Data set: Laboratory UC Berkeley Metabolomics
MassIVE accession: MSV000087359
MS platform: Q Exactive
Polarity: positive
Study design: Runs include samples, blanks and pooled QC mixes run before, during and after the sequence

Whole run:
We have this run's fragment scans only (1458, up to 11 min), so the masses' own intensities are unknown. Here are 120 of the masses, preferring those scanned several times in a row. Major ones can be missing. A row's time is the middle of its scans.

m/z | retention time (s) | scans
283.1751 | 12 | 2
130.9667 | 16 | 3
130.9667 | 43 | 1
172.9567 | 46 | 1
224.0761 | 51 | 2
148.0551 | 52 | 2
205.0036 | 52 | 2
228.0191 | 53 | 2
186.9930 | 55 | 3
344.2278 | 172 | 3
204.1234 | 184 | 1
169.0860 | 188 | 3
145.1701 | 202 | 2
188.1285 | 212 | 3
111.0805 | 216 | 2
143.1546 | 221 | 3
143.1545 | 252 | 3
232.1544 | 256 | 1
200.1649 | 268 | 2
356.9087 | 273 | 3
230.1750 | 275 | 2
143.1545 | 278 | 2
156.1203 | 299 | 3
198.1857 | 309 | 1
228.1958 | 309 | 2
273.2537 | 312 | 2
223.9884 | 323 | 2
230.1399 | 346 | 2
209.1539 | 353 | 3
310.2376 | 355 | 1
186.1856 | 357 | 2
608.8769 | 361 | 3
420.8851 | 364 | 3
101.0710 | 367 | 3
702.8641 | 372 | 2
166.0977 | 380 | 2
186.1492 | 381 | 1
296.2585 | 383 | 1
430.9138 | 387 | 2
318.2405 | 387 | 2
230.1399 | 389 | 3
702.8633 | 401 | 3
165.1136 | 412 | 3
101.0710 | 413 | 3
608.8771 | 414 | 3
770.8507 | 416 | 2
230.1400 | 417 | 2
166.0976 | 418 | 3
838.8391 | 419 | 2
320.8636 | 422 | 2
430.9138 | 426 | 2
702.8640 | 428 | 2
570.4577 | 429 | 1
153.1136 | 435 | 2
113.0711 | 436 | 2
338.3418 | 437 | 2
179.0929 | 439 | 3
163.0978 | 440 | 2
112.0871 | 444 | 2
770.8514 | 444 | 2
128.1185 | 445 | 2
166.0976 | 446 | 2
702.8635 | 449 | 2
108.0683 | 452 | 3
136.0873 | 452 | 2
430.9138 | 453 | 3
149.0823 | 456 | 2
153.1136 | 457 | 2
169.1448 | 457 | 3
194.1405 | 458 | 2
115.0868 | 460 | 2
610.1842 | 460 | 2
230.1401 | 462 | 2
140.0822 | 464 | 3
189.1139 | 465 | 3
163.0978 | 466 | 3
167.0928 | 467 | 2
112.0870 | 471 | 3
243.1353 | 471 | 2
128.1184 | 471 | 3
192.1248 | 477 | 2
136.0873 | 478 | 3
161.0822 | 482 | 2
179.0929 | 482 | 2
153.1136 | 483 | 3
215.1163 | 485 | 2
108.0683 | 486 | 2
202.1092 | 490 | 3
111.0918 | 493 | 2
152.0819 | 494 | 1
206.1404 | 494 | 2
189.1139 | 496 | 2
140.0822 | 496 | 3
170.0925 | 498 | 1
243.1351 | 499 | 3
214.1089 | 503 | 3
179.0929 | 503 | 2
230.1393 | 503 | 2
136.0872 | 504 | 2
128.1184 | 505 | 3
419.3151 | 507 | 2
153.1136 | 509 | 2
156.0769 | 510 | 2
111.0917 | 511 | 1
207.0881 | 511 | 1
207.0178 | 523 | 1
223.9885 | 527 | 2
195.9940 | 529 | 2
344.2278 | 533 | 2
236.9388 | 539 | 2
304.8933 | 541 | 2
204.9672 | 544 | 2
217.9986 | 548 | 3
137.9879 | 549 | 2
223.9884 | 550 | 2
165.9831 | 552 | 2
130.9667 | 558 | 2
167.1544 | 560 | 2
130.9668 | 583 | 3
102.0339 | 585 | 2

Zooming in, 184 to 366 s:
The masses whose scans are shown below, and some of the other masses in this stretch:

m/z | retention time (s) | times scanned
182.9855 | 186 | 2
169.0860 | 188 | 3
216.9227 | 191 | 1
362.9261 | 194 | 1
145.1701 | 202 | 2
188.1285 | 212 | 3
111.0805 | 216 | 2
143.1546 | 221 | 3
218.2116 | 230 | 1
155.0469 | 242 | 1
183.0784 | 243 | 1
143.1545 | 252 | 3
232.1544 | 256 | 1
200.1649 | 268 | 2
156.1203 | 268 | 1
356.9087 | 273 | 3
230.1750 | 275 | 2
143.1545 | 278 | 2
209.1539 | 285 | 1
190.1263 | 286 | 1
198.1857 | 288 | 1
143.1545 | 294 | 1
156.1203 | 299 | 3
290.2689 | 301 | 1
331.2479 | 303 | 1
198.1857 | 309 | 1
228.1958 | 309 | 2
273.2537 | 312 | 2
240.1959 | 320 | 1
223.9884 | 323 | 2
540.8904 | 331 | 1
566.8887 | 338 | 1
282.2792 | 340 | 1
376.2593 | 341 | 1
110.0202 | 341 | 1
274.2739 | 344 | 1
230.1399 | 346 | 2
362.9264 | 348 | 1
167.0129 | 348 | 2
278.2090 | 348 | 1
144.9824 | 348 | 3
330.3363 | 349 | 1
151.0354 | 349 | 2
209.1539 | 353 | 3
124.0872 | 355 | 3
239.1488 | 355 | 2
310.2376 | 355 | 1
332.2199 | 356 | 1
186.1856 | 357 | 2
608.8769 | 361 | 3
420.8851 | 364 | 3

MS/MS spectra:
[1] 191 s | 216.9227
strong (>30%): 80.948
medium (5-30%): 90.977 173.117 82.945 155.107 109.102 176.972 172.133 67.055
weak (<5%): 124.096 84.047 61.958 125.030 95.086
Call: Likely inorganic or metal-containing ion. Confidence 0.80.

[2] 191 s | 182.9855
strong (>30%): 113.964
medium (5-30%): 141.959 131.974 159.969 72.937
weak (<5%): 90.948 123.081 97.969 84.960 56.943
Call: Likely inorganic or metal-containing ion. Confidence 0.80.

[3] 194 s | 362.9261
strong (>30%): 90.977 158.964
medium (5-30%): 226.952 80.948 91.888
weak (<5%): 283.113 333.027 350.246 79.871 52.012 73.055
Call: Likely salt cluster ion. Confidence 0.80.

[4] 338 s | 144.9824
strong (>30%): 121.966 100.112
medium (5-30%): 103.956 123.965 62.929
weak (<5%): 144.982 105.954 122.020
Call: Likely inorganic or metal-containing ion. Confidence 0.80.

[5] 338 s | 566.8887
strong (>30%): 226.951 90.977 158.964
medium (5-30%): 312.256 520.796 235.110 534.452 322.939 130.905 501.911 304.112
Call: Likely salt cluster ion. Confidence 0.80.

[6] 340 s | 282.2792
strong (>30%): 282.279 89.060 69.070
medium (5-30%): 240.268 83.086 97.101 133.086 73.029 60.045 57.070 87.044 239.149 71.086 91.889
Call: The ion is C18H36NO+. Confidence 1.00.
Peak formulas, by exact mass: 282.279 C18H36NO+ precursor; 240.268 C16H34N+; 97.101 C7H13+; 83.086 C6H11+; 71.086 C5H11+; 69.070 C5H9+; 60.045 C2H6NO+; 57.070 C4H9+
Candidates, with the chance of each: N-[(2S,3R)-3-hydroxyhexadecan-2-yl]acetamide, CCCCCCCCCCCCCC(O)C(C)NC(C)=O as [M+H-H2O]+: 0.32; N-[(E)-hexadec-2-enyl]acetamide, CCCCCCCCCCCCCC=CCNC(C)=O as [M+H]+: 0.04; something else: 0.64

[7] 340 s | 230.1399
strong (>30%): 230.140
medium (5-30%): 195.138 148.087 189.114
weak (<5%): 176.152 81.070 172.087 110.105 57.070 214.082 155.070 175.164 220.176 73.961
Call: Tentative composition C12H16N5+. A better scan would help confirm this.

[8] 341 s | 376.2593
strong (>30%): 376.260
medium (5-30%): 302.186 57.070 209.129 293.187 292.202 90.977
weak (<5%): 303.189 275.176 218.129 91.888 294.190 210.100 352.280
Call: [M+H]+ of C21H33N3O3, probably CC(C)(C)C(=O)Nc1cc(NC(=O)C(C)(C)C)cc(NC(=O)C(C)(C)C)c1. Confidence 0.73.
Peak formulas, by exact mass: 376.260 C21H34N3O3+ precursor; 302.186 C17H24N3O2+; 293.187 C16H25N2O3+; 292.202 C16H26N3O2+; 275.176 C16H23N2O2+; 218.129 C12H16N3O+; 209.129 C11H17N2O2+; 57.070 C4H9+
Candidates for C21H33N3O3 [M+H]+, with the chance of each: CC(C)(C)C(=O)Nc1cc(NC(=O)C(C)(C)C)cc(NC(=O)C(C)(C)C)c1: 0.73; something else: 0.27

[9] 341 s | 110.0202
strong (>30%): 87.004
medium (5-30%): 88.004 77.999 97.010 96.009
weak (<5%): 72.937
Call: Likely inorganic or metal-containing ion. Confidence 0.91.

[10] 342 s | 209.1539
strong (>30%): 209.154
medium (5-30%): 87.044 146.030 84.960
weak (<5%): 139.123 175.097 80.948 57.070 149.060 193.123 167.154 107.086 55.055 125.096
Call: Tentative composition C13H21O2+. A better scan would help confirm this.

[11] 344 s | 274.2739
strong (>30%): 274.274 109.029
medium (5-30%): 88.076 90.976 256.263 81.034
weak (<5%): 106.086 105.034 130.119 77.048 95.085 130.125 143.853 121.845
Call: The ion is C16H36NO2+.

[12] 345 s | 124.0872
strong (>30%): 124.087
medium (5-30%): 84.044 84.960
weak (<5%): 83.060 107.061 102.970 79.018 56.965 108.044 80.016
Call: Tentative composition C6H10N3+.

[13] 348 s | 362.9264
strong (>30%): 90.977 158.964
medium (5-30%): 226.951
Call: Likely salt cluster ion. Confidence 0.94.

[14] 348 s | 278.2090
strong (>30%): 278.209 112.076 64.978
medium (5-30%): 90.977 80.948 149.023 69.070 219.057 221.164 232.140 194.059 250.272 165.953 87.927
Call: Tentative composition C15H29NNaO2+. Another ion of the same compound would help confirm this.

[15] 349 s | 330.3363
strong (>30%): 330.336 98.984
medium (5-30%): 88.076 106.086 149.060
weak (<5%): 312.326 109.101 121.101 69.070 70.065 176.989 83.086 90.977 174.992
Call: Ion C20H44NO2+, likely [M+NH4]+ of C20H40O2; structure open.

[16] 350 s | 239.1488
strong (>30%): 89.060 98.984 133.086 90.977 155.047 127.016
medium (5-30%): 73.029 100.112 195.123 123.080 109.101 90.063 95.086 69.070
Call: Likely pentaethylene glycol, OCCOCCOCCOCCOCCO or a close isomer (C10H22O6, [M+H]+). Confidence 0.78.
Peak formulas, by exact mass: 195.123 C8H19O5+; 133.086 C6H13O3+; 123.080 C8H11O+; 109.101 C8H13+; 95.086 C7H11+; 89.060 C4H9O2+; 73.029 C3H5O2+; 69.070 C5H9+
Candidates for C10H22O6 [M+H]+, with the chance of each: pentaethylene glycol, OCCOCCOCCOCCOCCO: 0.31; something else: 0.69

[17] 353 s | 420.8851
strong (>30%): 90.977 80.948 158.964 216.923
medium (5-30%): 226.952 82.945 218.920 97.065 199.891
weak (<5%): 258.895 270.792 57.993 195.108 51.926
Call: Likely inorganic or metal-containing ion. Confidence 0.80.

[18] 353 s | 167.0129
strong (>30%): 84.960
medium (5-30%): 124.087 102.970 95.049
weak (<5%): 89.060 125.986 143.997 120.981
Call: Likely inorganic or metal-containing ion. Confidence 0.80.

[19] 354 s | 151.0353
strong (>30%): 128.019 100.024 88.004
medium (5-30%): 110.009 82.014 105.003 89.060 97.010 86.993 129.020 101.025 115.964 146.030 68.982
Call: Probably not a sample metabolite as such: magnesium adduct ion, MgC5H7N2O2+. A better scan would help confirm this. Confidence 0.77.

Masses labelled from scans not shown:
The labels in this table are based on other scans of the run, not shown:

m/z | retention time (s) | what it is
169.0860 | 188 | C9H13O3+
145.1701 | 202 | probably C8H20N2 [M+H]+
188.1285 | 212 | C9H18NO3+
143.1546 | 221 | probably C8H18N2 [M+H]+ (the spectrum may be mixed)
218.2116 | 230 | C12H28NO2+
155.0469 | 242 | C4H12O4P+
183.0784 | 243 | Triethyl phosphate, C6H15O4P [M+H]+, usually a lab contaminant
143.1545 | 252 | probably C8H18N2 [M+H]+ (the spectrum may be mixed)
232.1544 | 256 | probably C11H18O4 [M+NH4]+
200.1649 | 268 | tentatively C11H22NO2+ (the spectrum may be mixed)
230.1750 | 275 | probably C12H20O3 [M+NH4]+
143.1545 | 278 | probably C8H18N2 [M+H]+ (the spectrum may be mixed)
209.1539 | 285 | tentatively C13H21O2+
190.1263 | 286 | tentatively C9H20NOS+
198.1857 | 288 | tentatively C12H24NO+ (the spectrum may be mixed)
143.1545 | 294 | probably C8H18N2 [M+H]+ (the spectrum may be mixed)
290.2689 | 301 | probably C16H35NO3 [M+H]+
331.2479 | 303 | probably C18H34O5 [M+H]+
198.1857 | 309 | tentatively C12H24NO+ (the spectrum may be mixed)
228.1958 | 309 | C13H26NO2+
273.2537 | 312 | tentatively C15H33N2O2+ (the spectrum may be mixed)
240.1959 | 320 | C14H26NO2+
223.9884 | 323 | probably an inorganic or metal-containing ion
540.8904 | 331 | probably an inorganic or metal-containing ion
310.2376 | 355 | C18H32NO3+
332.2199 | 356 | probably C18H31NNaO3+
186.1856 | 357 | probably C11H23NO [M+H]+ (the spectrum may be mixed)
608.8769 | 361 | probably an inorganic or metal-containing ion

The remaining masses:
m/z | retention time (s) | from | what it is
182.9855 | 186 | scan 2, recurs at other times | probably an inorganic or metal-containing ion (perhaps background, or a peak's tail)
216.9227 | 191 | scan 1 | probably an inorganic or metal-containing ion
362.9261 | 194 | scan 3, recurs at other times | probably a salt cluster ion (perhaps background, or a peak's tail)
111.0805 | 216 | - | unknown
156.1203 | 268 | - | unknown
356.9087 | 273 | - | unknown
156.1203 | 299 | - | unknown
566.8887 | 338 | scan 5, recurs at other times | probably a salt cluster ion (perhaps background, or a peak's tail)
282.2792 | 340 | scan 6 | C18H36NO+
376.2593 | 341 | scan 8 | likely CC(C)(C)C(=O)Nc1cc(NC(=O)C(C)(C)C)cc(NC(=O)C(C)(C)C)c1, C21H33N3O3 [M+H]+, usually a lab contaminant
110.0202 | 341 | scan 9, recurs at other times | probably an inorganic or metal-containing ion (perhaps background, or a peak's tail)
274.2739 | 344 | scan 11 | probably C16H36NO2+
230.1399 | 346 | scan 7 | tentatively C12H16N5+
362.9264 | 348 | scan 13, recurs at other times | probably a salt cluster ion (perhaps background, or a peak's tail)
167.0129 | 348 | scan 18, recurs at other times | probably an inorganic or metal-containing ion (perhaps background, or a peak's tail)
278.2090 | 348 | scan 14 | tentatively C15H29NNaO2+
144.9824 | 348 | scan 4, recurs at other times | probably an inorganic or metal-containing ion (perhaps background, or a peak's tail)
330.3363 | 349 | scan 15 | probably C20H40O2 [M+NH4]+
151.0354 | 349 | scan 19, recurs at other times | probably a magnesium adduct ion (perhaps background, or a peak's tail)
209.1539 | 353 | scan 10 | tentatively C13H21O2+
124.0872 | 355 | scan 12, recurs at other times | tentatively C6H10N3+ (perhaps background, or a peak's tail)
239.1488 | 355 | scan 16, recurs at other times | likely pentaethylene glycol or an isomer, C10H22O6 [M+H]+, usually a lab contaminant (perhaps background, or a peak's tail)
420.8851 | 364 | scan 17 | probably an inorganic or metal-containing ion